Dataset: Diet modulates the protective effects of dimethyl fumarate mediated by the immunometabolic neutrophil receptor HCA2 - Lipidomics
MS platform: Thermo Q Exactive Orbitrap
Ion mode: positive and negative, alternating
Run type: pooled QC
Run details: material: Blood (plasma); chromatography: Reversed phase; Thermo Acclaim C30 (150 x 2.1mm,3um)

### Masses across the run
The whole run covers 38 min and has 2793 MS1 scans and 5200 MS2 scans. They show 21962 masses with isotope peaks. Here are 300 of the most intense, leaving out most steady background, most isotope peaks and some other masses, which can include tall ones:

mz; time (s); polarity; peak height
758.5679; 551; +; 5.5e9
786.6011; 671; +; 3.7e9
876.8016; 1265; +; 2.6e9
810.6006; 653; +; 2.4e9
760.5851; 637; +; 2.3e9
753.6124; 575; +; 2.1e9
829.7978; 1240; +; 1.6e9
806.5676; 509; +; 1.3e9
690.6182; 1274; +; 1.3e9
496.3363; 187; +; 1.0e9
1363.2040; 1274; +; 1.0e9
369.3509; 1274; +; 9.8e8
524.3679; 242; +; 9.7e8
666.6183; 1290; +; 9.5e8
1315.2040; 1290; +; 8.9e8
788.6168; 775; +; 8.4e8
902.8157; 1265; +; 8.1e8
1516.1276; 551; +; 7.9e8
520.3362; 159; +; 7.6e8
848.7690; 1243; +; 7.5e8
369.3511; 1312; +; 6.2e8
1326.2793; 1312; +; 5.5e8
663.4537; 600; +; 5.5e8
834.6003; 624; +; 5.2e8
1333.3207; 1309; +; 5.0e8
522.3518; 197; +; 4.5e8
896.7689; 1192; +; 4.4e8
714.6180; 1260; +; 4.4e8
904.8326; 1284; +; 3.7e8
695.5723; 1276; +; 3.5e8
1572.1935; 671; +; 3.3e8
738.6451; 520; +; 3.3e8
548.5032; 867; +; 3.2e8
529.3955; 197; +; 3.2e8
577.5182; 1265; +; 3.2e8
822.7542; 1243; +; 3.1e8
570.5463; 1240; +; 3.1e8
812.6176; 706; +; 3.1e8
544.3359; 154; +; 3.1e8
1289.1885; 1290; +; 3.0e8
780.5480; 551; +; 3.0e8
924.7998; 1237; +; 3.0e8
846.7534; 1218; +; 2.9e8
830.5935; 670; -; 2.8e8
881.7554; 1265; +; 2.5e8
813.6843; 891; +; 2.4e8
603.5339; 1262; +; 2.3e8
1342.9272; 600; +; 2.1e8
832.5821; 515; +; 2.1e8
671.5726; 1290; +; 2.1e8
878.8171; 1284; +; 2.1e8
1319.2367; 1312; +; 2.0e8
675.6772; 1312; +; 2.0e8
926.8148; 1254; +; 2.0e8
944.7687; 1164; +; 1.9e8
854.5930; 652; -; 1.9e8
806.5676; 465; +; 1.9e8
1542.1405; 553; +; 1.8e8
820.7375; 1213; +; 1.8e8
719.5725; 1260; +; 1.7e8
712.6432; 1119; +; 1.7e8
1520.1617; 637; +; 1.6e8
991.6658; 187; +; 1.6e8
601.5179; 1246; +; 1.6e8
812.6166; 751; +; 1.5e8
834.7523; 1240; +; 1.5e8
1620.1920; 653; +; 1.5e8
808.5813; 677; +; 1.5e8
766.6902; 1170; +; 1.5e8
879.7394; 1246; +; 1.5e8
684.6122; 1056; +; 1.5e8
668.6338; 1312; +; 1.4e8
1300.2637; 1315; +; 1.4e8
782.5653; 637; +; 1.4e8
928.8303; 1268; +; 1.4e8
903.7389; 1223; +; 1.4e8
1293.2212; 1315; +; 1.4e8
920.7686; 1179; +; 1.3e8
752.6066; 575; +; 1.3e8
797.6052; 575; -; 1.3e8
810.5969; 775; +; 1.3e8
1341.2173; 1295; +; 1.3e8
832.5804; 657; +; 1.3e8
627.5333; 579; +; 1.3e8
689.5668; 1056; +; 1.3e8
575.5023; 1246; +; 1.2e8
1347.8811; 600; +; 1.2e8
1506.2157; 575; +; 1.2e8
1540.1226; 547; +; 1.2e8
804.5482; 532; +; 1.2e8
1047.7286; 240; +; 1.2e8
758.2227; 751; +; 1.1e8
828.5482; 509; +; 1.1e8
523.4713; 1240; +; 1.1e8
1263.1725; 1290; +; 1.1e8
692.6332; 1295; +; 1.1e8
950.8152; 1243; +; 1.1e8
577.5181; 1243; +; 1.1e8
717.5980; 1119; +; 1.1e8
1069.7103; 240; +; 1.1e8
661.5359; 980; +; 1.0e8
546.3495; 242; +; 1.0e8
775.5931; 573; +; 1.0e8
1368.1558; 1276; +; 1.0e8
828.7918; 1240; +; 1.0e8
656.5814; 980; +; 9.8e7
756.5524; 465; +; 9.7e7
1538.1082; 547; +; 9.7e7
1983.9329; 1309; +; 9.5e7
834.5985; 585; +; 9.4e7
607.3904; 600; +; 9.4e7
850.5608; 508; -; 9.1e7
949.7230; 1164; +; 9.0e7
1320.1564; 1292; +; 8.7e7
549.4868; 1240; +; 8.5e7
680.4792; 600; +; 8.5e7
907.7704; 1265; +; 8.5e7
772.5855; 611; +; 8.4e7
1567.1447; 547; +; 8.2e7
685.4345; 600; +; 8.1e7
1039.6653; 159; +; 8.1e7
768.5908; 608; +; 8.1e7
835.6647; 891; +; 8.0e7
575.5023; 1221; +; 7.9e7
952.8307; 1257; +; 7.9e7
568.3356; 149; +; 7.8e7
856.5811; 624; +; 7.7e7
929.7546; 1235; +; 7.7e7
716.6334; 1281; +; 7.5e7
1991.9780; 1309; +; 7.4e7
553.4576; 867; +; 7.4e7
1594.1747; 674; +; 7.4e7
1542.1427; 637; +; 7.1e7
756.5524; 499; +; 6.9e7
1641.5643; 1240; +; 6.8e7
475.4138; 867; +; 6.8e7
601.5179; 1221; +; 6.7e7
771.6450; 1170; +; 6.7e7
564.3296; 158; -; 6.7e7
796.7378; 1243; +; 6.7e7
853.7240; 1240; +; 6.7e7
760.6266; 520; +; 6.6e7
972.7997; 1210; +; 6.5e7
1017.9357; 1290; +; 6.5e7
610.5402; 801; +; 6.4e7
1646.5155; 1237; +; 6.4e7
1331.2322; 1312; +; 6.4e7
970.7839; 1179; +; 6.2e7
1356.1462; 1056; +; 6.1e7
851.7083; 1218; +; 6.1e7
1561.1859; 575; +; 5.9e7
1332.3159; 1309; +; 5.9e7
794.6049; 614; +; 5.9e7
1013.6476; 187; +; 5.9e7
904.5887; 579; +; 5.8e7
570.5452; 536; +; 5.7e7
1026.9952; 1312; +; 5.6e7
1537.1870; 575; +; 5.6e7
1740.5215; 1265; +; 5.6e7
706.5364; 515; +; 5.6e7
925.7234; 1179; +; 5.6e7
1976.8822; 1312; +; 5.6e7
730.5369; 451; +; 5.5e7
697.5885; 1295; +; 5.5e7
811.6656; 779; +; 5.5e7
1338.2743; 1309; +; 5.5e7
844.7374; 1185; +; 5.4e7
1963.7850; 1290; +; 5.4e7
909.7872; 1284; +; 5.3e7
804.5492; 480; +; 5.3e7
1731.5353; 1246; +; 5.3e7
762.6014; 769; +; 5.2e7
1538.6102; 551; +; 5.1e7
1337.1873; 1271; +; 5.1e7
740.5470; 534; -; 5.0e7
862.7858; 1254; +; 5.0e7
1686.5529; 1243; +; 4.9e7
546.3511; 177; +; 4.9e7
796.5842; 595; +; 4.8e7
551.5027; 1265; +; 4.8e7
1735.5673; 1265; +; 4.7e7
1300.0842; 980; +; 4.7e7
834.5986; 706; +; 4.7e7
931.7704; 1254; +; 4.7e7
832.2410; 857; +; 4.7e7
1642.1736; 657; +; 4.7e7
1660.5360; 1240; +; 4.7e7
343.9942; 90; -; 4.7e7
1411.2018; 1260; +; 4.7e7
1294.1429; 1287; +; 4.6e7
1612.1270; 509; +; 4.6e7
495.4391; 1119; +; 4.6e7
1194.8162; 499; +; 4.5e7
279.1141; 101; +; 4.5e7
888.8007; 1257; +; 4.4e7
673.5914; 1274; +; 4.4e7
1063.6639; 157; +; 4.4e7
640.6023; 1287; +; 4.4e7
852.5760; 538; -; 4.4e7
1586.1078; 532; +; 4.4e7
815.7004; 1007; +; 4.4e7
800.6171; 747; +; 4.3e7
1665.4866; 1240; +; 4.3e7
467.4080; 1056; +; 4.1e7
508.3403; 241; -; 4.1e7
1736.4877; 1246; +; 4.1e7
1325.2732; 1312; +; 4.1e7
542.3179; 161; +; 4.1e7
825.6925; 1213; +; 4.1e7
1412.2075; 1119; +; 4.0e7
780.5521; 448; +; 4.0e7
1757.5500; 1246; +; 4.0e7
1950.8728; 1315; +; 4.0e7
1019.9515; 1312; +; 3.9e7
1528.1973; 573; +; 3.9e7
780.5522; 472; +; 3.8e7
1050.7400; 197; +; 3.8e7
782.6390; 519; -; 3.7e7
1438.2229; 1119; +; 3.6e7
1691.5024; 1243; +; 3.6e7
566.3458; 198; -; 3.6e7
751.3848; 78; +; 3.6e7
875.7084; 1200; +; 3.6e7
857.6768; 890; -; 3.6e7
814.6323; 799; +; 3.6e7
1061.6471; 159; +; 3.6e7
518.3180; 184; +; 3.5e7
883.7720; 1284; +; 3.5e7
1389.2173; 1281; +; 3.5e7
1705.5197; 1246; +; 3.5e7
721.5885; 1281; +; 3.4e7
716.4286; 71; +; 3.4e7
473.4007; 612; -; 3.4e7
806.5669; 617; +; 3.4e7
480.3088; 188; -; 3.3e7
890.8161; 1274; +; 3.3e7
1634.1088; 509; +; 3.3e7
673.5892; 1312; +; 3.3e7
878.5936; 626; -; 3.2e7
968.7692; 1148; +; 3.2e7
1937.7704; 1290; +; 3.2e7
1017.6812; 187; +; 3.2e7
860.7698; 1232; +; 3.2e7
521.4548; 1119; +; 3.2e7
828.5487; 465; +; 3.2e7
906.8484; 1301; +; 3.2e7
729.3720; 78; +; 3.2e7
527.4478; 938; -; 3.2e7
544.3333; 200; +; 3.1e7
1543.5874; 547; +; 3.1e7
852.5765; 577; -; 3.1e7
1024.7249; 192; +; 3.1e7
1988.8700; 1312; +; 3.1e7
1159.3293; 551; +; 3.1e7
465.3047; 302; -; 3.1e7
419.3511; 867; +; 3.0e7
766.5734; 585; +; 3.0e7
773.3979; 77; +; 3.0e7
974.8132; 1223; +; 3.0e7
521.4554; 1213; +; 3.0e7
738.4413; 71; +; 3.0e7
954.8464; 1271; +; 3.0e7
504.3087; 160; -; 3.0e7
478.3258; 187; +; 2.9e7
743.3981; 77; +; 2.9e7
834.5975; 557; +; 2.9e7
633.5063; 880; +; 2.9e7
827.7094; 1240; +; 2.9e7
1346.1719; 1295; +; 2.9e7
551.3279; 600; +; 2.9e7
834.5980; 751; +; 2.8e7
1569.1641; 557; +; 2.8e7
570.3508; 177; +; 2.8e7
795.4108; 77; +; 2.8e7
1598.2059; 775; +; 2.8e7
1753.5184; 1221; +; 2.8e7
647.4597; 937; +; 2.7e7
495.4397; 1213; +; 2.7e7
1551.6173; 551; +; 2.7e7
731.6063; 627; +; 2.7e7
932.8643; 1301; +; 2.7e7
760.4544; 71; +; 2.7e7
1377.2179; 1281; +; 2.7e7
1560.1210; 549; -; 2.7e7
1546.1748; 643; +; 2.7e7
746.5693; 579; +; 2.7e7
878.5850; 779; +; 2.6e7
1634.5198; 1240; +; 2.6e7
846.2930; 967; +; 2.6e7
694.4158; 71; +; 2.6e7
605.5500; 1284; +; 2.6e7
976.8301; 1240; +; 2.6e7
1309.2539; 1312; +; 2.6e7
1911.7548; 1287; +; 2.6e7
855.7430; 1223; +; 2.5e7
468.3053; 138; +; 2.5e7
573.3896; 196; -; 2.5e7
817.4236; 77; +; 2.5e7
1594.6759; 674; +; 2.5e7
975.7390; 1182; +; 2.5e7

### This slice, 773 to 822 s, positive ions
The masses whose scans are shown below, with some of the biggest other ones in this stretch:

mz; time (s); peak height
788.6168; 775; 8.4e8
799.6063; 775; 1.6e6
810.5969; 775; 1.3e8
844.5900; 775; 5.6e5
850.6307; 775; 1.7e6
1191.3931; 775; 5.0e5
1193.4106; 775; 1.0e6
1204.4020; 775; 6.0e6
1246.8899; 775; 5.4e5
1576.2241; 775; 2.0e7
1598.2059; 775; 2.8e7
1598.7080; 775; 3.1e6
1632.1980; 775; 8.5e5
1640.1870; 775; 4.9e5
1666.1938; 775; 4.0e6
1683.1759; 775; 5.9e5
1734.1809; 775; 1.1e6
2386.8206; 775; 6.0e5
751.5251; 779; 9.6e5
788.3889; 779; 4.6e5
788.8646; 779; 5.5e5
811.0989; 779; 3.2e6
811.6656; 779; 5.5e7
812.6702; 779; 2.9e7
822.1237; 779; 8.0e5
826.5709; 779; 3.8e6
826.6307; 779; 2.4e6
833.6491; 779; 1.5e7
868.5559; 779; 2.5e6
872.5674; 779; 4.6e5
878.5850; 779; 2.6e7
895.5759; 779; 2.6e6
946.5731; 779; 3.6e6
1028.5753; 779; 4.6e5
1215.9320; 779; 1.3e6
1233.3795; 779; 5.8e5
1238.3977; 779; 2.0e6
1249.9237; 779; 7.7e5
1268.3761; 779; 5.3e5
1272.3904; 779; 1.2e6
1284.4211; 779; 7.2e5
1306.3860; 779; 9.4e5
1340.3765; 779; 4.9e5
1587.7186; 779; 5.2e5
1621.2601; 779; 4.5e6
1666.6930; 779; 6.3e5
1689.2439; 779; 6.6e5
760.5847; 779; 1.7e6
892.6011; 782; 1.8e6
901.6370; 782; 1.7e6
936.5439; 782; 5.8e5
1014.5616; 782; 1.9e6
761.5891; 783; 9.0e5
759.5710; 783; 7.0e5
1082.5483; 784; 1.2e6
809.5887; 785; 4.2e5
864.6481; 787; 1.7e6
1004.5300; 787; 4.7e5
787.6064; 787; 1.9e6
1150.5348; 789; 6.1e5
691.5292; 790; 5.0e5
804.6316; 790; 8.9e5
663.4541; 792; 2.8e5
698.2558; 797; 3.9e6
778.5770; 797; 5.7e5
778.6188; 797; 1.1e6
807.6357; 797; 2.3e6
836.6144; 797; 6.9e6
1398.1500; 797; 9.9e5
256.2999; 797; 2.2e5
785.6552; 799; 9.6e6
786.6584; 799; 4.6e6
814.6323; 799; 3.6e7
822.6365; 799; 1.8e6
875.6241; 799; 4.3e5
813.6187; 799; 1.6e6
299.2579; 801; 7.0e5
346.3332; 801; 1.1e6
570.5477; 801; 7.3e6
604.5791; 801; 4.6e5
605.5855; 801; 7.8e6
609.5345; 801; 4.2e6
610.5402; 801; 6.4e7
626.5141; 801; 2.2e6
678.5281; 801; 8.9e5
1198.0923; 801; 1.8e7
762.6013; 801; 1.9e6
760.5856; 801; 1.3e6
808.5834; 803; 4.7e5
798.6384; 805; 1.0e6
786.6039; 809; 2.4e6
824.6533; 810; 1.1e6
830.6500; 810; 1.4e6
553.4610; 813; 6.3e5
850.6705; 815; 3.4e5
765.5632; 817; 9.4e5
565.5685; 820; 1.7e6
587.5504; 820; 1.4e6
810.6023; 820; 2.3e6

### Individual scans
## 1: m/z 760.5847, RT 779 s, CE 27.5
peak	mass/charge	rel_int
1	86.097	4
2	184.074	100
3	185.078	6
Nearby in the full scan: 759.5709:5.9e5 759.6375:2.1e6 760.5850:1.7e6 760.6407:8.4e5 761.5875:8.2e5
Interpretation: Fragments are those of a phosphatidylcholine. Mass fits PC 34:1, C42H82NO8P, as [M+H]+.
Annotated peaks: m/z 184.074 C5H15NO4P+

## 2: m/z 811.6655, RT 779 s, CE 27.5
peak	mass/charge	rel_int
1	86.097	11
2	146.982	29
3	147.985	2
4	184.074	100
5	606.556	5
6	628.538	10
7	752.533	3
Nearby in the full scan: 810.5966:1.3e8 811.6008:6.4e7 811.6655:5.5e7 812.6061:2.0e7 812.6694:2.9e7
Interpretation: Lipid SM 42:3;O2 (C47H91N2O6P, [M+H]+); chains and positions are not fixed.
Annotated peaks: m/z 86.097 C5H12N+; m/z 184.074 C5H15NO4P+

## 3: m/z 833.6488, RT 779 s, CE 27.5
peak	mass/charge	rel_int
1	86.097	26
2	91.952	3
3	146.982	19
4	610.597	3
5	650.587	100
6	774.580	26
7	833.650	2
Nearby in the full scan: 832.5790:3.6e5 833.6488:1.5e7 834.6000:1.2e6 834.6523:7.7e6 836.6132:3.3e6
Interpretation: Elutes with scan 2, and together they fit one molecule, C47H91N2O6P, as [M+H]+ there and [M+Na]+ here. That would make the ion C47H91N2NaO6P+.
Annotated peaks: m/z 86.097 C5H12N+; m/z 146.982 C2H5NaO4P+; m/z 774.580 C44H82NNaO6P+ loss of C3H9N; m/z 833.650 C47H91N2NaO6P+ (precursor)

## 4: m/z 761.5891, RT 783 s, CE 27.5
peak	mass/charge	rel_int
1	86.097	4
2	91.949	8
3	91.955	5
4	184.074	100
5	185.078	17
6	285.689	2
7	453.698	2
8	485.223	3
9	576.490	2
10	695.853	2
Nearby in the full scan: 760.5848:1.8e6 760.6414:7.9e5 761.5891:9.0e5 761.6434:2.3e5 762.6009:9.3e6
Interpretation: Likely the lipid PC 34:1 (C42H82NO8P, [M+H]+). What was isolated is the M+1 isotope of that ion.

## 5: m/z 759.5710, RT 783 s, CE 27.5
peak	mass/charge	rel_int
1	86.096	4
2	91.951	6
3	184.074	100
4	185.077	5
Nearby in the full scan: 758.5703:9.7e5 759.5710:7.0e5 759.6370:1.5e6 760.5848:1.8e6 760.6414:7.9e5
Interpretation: Lipid PC 34:2 (C42H80NO8P, [M+H]+); chains and positions are not fixed. What was isolated is the M+1 isotope of that ion. The spectrum may be mixed.

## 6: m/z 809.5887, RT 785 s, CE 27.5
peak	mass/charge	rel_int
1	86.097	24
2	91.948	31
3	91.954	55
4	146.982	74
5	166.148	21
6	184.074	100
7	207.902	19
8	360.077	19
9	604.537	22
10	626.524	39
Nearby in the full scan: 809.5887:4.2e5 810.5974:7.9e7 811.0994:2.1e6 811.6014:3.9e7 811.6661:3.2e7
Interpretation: Tentative composition C44H84NNaO8P+. What was isolated is the M+1 isotope of that ion.

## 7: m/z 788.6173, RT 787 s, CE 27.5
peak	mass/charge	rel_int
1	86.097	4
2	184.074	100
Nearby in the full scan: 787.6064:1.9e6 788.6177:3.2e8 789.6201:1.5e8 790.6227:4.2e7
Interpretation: Likely formula C44H86NO8P ([M+H]+, ion C44H87NO8P+).
Annotated peaks: m/z 184.074 C5H15NO4P+

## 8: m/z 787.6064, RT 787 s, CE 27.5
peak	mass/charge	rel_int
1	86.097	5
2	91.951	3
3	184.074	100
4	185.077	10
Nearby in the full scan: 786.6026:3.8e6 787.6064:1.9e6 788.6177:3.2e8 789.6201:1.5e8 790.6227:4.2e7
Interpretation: Ion formula C44H85NO8P+; adduct and structure open. What was isolated is the M+1 isotope of that ion.

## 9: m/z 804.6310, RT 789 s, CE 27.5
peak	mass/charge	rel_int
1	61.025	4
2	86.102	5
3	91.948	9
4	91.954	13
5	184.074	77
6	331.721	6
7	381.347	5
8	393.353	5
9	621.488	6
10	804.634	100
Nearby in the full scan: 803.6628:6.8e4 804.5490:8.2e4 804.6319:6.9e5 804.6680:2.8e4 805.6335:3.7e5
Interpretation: Likely the lipid PC 37:1 (C45H88NO8P, [M+H]+). What was isolated is the M+2 isotope of that ion.

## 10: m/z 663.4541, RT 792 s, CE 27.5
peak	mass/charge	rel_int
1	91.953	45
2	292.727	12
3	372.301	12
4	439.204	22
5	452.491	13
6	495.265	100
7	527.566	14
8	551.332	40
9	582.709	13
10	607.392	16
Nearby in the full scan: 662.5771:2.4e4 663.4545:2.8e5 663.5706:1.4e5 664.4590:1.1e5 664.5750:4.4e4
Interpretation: Likely Tris(2,4-di-tert-butylphenyl)phosphate, CC(C)(C)c1ccc(OP(=O)(Oc2ccc(C(C)(C)C)cc2C(C)(C)C)Oc2ccc(C(C)(C)C)cc2C(C)(C)C)c(C(C)(C)C)c1 (C42H63O4P, [M+H]+).
Chance of each structure for C42H63O4P [M+H]+: Tris(2,4-di-tert-butylphenyl)phosphate, CC(C)(C)c1ccc(OP(=O)(Oc2ccc(C(C)(C)C)cc2C(C)(C)C)Oc2ccc(C(C)(C)C)cc2C(C)(C)C)c(C(C)(C)C)c1, p=73%; tris(3,5-ditert-butylphenyl) phosphate, CC(C)(C)c1cc(OP(=O)(Oc2cc(C(C)(C)C)cc(C(C)(C)C)c2)Oc2cc(C(C)(C)C)cc(C(C)(C)C)c2)cc(C(C)(C)C)c1, p=4%; none of these, p=23%
Annotated peaks: m/z 439.204 C26H32O4P+; m/z 495.265 C30H40O4P+; m/z 551.332 C34H48O4P+; m/z 607.392 C38H56O4P+ loss of C4H8

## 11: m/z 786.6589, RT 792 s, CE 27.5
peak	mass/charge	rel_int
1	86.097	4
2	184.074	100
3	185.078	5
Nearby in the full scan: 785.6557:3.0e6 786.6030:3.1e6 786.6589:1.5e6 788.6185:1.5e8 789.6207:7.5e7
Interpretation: Likely the lipid SM 40:2;O2 (C45H89N2O6P, [M+H]+). What was isolated is the M+1 isotope of that ion. The spectrum may be mixed.

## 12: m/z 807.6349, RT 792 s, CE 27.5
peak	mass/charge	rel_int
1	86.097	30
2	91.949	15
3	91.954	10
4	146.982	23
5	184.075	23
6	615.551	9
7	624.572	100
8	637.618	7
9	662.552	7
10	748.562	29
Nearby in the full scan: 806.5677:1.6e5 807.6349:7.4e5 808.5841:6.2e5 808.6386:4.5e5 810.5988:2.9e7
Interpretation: Lipid SM 40:2;O2 (C45H89N2O6P, [M+Na]+); chains and positions are not fixed.
Annotated peaks: m/z 86.097 C5H12N+; m/z 146.982 C2H5NaO4P+; m/z 748.562 C42H80NNaO6P+ loss of C3H9N

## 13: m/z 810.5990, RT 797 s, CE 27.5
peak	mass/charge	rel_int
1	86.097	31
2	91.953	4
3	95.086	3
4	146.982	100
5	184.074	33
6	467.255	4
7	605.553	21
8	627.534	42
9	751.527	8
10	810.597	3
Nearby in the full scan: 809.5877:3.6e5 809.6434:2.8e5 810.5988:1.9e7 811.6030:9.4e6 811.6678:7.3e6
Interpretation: Appears at about the same time as scan 7, and together they fit one molecule, C44H86NO8P, as [M+H]+ there and [M+Na]+ here. Lipid PC 36:1 (C44H86NO8P, [M+Na]+); chains and positions are not fixed. Another ion of the same compound would help confirm this.
Annotated peaks: m/z 86.097 C5H12N+; m/z 146.982 C2H5NaO4P+; m/z 751.527 C41H77NaO8P+ loss of C3H9N; m/z 810.597 C44H86NNaO8P+ (precursor)

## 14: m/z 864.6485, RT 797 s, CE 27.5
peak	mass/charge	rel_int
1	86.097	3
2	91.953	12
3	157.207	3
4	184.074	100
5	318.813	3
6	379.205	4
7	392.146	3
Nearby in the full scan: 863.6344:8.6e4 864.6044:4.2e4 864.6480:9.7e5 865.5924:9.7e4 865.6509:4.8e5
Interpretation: PC 42:5, C50H90NO8P, [M+H]+; phosphatidylcholine by its class-specific fragments.
Annotated peaks: m/z 184.074 C5H15NO4P+

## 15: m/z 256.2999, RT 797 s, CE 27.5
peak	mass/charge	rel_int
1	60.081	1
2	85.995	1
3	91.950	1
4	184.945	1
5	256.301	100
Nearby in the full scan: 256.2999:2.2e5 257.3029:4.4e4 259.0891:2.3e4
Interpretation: Ion formula C17H38N+; adduct and structure open.

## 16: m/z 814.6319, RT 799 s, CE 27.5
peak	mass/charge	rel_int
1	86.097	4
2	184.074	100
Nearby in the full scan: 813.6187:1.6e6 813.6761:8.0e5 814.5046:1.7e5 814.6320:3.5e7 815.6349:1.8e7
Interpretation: Likely formula C46H88NO8P ([M+H]+, ion C46H89NO8P+).
Annotated peaks: m/z 184.074 C5H15NO4P+

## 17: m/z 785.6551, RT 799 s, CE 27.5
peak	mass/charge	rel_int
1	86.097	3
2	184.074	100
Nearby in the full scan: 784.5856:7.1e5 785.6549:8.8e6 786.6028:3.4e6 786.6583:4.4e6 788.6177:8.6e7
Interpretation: Elutes with scan 12, and together they fit one molecule, C45H89N2O6P, as [M+Na]+ there and [M+H]+ here. Lipid SM 40:2;O2 (C45H89N2O6P, [M+H]+); chains and positions are not fixed.
Annotated peaks: m/z 184.074 C5H15NO4P+

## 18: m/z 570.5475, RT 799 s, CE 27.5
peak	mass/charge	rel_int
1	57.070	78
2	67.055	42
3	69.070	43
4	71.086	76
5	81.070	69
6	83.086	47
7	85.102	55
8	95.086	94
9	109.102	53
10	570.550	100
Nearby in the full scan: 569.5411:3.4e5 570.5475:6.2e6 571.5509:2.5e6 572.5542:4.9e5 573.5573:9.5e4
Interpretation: Formula candidates: C35H72NO4+ 0.60. Assuming C35H72NO4+: peaks explained: 109.102 C8H13+, 95.086 C7H11+, 85.102 C6H13+, 83.086 C6H11+, 81.070 C6H9+, 71.086 C5H11+, 69.070 C5H9+, 67.055 C5H7+, 57.070 C4H9+.

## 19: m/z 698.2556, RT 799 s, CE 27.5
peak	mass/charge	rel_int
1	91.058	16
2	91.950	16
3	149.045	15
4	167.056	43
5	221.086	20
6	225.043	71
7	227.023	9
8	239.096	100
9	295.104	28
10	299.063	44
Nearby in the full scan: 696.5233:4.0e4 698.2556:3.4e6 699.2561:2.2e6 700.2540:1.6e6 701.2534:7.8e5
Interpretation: Reads as siloxane background ion.

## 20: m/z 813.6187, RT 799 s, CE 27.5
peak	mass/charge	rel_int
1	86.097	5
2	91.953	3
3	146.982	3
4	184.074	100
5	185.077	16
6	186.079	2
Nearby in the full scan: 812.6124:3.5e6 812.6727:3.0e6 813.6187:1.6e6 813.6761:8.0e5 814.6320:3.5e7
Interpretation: Likely the lipid PC 38:3 (C46H86NO8P, [M+H]+). What was isolated is the M+1 isotope of that ion.

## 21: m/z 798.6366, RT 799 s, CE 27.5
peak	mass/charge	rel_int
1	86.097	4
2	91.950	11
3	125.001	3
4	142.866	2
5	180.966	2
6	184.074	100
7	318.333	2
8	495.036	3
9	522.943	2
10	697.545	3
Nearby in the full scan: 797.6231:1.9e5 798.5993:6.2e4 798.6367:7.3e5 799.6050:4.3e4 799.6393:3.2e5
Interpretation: ether phosphatidylcholine; PC O-38:3; C46H88NO7P; [M+H]+.
Annotated peaks: m/z 86.097 C5H12N+; m/z 184.074 C5H15NO4P+

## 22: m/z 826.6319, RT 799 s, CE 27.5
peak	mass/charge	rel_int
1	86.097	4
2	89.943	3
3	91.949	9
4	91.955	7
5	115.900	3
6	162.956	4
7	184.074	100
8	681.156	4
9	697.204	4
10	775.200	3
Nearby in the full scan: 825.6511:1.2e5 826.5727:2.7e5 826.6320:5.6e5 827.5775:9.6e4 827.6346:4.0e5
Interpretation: Tentative composition C47H89NO8P+. This scan alone may not settle the call.
Annotated peaks: m/z 184.074 C5H15NO4P+

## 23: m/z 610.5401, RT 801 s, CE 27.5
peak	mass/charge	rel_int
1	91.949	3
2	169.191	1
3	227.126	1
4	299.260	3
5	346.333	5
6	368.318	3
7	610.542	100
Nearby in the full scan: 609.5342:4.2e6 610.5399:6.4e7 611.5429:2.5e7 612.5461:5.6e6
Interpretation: Formula candidates: C37H72NO5+ 0.60. Assuming C37H72NO5+: assigned product ions: 368.318 C22H42NO3+, 346.333 C20H44NO3+, 299.260 C18H35O3+.

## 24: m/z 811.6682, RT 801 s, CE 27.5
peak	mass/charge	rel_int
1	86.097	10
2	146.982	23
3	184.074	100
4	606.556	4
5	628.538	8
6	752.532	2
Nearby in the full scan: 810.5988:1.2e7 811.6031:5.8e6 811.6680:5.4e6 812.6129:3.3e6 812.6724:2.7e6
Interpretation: Lipid SM 42:3;O2 (C47H91N2O6P, [M+H]+); chains and positions are not fixed.
Annotated peaks: m/z 86.097 C5H12N+; m/z 184.074 C5H15NO4P+

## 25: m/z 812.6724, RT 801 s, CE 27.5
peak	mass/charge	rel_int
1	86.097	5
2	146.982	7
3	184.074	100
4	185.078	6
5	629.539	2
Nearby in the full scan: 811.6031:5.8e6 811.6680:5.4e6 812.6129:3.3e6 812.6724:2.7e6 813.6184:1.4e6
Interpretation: Likely the lipid SM 42:3;O2 (C47H91N2O6P, [M+H]+). What was isolated is the M+1 isotope of that ion. The spectrum may be mixed.

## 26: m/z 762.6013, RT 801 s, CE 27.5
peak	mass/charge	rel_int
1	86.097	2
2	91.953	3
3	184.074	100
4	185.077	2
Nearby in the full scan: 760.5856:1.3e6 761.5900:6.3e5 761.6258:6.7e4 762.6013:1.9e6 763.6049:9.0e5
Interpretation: PC 34:0, C42H84NO8P, [M+H]+; phosphatidylcholine by its class-specific fragments.
Annotated peaks: m/z 184.074 C5H15NO4P+

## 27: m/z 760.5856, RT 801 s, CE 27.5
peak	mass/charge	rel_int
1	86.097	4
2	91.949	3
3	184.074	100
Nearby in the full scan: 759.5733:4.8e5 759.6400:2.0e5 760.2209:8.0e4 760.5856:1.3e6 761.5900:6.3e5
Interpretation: phosphatidylcholine; PC 34:1; C42H82NO8P; [M+H]+.
Annotated peaks: m/z 86.097 C5H12N+; m/z 184.074 C5H15NO4P+

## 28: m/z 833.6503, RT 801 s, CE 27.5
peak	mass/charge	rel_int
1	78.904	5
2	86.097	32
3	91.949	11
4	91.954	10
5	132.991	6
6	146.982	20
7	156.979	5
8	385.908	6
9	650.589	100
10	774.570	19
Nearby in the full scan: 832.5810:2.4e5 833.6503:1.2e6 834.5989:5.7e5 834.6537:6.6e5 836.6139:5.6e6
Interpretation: This mass peaks at the same time as that of scan 2, and together they fit one molecule, C47H91N2O6P, as [M+H]+ there and [M+Na]+ here. So this ion is probably C47H91N2NaO6P+.
Annotated peaks: m/z 86.097 C5H12N+; m/z 146.982 C2H5NaO4P+; m/z 156.979 C4H2N2O3P+

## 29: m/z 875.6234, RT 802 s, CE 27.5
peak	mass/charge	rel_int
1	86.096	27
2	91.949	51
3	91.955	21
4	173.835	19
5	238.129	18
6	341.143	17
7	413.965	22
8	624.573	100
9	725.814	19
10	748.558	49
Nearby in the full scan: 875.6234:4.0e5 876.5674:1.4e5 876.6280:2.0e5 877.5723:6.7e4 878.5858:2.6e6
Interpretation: Tentative composition C50H88N2O8P+. Another ion of the same compound would help confirm this.
Annotated peaks: m/z 86.096 C5H12N+; m/z 624.573 C42H74NO2+

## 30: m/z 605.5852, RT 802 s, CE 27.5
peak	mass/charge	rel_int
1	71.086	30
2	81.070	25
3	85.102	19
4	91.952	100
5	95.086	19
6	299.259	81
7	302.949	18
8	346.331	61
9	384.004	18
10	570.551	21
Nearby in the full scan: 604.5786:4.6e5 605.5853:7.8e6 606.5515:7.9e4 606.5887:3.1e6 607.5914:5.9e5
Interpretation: Mass differences fit H2O + NH3 to 570.551.

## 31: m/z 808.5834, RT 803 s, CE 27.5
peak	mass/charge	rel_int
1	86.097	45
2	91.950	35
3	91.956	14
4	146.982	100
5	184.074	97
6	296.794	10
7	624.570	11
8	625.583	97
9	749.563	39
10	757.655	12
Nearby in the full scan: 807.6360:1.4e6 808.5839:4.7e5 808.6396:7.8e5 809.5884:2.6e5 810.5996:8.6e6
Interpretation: Tentative composition C46H83NO8P+. This scan alone may not settle the call. The spectrum may be mixed.
Annotated peaks: m/z 86.097 C5H12N+; m/z 184.074 C5H15NO4P+

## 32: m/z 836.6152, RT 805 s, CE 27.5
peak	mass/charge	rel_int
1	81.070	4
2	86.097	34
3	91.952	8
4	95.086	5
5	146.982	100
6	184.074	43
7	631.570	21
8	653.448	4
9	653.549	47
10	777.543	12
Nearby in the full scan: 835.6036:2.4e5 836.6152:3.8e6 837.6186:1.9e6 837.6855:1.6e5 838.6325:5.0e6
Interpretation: Comes out with scan 16, and together they fit one molecule, C46H88NO8P, as [M+H]+ there and [M+Na]+ here. The ion is then C46H88NNaO8P+.
Annotated peaks: m/z 81.070 C6H9+; m/z 86.097 C5H12N+; m/z 95.086 C7H11+; m/z 146.982 C2H5NaO4P+; m/z 777.543 C43H79NaO8P+ loss of C3H9N

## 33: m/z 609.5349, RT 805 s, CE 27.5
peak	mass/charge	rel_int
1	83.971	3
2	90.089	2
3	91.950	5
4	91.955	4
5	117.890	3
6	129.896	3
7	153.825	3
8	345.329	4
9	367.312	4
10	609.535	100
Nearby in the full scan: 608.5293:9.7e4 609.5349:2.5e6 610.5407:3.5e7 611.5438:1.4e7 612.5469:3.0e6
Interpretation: Reads as inorganic or metal-containing ion.

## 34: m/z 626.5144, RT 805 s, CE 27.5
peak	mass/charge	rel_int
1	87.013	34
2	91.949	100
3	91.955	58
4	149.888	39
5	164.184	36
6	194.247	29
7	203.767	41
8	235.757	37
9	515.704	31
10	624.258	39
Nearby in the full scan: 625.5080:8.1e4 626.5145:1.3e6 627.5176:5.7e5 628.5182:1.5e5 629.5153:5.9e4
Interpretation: Reads as inorganic or metal-containing ion.

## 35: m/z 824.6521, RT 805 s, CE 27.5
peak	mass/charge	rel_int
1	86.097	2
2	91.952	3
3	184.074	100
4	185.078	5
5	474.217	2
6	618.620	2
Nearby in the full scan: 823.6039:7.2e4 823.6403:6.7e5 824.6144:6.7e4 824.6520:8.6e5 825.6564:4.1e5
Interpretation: [M+H]+ of PC O-40:4, C48H90NO7P (rule-based lipid annotation).
Annotated peaks: m/z 184.074 C5H15NO4P+

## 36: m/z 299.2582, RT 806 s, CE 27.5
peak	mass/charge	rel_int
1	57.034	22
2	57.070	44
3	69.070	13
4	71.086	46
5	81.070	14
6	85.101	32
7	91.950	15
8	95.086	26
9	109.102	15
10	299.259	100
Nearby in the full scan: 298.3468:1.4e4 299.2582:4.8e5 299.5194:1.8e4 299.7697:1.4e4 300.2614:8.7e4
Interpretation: Ion formula C18H35O3+; adduct and structure open.
Annotated peaks: m/z 57.034 C3H5O+; m/z 57.070 C4H9+; m/z 69.070 C5H9+; m/z 71.086 C5H11+; m/z 81.070 C6H9+; m/z 85.101 C6H13+; m/z 95.086 C7H11+; m/z 109.102 C8H13+; m/z 299.259 C18H35O3+ (precursor)

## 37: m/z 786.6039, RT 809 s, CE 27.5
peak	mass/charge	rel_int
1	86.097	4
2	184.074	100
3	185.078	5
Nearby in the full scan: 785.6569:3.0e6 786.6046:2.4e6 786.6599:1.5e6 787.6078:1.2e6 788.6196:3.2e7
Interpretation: Lipid: PC 36:2 (C44H84NO8P, [M+H]+). Only the total of carbons and double bonds is known.
Annotated peaks: m/z 184.074 C5H15NO4P+

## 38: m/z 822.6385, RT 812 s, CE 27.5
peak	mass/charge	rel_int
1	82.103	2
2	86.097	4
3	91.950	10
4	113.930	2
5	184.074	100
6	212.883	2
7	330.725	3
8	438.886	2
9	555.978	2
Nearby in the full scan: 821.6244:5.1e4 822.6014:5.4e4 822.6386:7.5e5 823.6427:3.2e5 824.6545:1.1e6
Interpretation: ether phosphatidylcholine; PC O-40:5; C48H88NO7P; [M+H]+.
Annotated peaks: m/z 86.097 C5H12N+; m/z 184.074 C5H15NO4P+

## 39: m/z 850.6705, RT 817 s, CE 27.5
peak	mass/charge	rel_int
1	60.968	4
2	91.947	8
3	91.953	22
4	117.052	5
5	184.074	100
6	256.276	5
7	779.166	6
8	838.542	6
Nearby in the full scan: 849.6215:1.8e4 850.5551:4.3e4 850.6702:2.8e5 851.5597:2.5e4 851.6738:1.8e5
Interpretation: [M+H]+ of PC O-42:5, C50H92NO7P (rule-based lipid annotation).
Annotated peaks: m/z 184.074 C5H15NO4P+

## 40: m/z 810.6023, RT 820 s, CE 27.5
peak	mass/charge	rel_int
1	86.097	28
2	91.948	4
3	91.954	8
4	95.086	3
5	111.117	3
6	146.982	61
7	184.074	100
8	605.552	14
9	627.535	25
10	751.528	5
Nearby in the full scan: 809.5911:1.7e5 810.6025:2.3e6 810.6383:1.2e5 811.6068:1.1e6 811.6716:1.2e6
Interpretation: Ion formula C44H86NNaO8P+; adduct and structure open.
Annotated peaks: m/z 86.097 C5H12N+; m/z 146.982 C2H5NaO4P+; m/z 751.528 C41H77NaO8P+ loss of C3H9N

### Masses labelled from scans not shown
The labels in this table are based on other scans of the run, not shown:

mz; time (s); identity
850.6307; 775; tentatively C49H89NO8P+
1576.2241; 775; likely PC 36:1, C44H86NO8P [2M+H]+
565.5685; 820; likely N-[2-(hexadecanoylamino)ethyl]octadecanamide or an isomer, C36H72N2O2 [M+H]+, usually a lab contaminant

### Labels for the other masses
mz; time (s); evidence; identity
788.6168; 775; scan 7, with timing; probably [M+H]+ of the molecule that gives 810.5969 (likely PC 36:1)
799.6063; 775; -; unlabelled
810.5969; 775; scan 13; likely PC 36:1, C44H86NO8P [M+Na]+
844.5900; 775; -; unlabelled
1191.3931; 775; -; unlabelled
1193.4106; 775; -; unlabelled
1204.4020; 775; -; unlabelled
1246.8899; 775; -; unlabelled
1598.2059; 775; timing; probably [2M+Na]+ of the molecule that gives 810.5969 (likely PC 36:1)
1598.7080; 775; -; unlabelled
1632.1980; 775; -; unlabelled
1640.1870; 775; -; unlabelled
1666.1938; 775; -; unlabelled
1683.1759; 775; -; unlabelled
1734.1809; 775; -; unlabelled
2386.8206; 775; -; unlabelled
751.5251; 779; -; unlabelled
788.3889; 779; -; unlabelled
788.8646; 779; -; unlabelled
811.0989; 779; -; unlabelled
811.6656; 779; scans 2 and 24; SM 42:3;O2, C47H91N2O6P [M+H]+
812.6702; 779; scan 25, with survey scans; probably an isotope peak of 811.6656
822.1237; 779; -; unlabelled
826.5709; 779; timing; probably [M+K]+ of the molecule that gives 810.5969 (likely PC 36:1)
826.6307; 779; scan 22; tentatively C47H89NO8P+
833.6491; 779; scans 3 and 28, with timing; probably [M+Na]+ of the molecule that gives 811.6656 (SM 42:3;O2)
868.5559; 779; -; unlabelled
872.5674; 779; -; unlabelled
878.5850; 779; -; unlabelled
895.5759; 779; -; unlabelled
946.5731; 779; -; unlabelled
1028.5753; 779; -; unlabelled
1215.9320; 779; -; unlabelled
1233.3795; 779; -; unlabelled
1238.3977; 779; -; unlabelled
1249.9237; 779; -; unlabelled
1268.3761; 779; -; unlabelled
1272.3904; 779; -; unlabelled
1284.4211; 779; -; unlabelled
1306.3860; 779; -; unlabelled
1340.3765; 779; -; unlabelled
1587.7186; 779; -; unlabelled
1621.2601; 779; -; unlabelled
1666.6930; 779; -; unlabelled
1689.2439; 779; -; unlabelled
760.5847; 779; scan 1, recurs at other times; PC 34:1, C42H82NO8P [M+H]+ (perhaps background, or a peak's tail)
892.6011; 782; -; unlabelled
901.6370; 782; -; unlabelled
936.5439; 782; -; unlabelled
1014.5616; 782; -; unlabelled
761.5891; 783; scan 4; perhaps an isotope peak of C42H83NO8P+
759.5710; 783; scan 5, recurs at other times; perhaps an isotope peak of C42H81NO8P+ (perhaps background, or a peak's tail)
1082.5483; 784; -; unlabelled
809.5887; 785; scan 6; perhaps an isotope peak of C44H84NNaO8P+
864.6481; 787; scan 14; PC 42:5, C50H90NO8P [M+H]+
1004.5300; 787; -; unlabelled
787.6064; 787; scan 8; perhaps an isotope peak of C44H85NO8P+
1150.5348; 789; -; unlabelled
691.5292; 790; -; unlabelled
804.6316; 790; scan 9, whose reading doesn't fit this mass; unlabelled
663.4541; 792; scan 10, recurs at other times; likely Tris(2,4-di-tert-butylphenyl)phosphate, C42H63O4P [M+H]+, usually a lab contaminant (perhaps background, or a peak's tail)
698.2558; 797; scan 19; probably a siloxane background ion
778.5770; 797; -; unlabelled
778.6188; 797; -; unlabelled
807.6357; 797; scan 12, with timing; probably [M+Na]+ of the molecule that gives 785.6552 (SM 40:2;O2)
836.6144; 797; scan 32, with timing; probably [M+Na]+ of the molecule that gives 814.6323 (C46H88NO8P)
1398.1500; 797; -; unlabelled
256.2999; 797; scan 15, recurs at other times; probably C17H38N+ (perhaps background, or a peak's tail)
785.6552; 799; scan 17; SM 40:2;O2, C45H89N2O6P [M+H]+
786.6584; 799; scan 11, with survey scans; probably an isotope peak of 785.6552
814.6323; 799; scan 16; probably C46H88NO8P [M+H]+
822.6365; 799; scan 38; PC O-40:5, C48H88NO7P [M+H]+
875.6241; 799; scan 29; tentatively C50H88N2O8P+
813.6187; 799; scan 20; perhaps an isotope peak of C46H87NO8P+
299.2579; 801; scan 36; C18H35O3+
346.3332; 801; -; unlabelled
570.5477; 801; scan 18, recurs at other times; unlabelled (perhaps background, or a peak's tail)
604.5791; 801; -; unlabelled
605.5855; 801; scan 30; unlabelled
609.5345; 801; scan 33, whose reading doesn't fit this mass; unlabelled
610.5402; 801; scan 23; unlabelled
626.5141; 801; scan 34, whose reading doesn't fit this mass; unlabelled
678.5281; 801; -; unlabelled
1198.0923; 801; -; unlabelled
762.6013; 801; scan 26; PC 34:0, C42H84NO8P [M+H]+
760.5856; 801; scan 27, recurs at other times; PC 34:1, C42H82NO8P [M+H]+ (perhaps background, or a peak's tail)
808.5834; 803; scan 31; tentatively C46H83NO8P+ (the spectrum may be mixed)
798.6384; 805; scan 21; PC O-38:3, C46H88NO7P [M+H]+
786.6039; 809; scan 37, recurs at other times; PC 36:2, C44H84NO8P [M+H]+ (perhaps background, or a peak's tail)
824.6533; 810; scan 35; PC O-40:4, C48H90NO7P [M+H]+
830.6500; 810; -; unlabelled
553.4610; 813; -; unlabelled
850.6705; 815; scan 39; PC O-42:5, C50H92NO7P [M+H]+
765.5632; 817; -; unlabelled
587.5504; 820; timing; probably [M+Na]+ of the molecule that gives 565.5685 (likely N-[2-(hexadecanoylamino)ethyl]octadecanamide or an isomer), usually a lab contaminant
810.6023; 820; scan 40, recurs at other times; C44H86NNaO8P+ (perhaps background, or a peak's tail)

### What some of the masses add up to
- At 775 s, 4 masses probably come from one molecule, likely PC 36:1 (C44H86NO8P): 810.5969 [M+Na]+, 788.6168 [M+H]+, 826.5709 [M+K]+ and 1598.2059 [2M+Na]+.
- At 779 s, 2 masses probably come from one molecule, SM 42:3;O2 (C47H91N2O6P): 811.6656 [M+H]+ and 833.6491 [M+Na]+.
- At 799 s, 2 masses probably come from one molecule, SM 40:2;O2 (C45H89N2O6P): 785.6552 [M+H]+ and 807.6357 [M+Na]+.
- At 799 s, 2 masses probably come from one molecule, C46H88NO8P: 814.6323 [M+H]+ and 836.6144 [M+Na]+.
- At 820 s, 2 masses probably come from one molecule, likely N-[2-(hexadecanoylamino)ethyl]octadecanamide or an isomer (C36H72N2O2), usually a lab contaminant: 565.5685 [M+H]+ and 587.5504 [M+Na]+.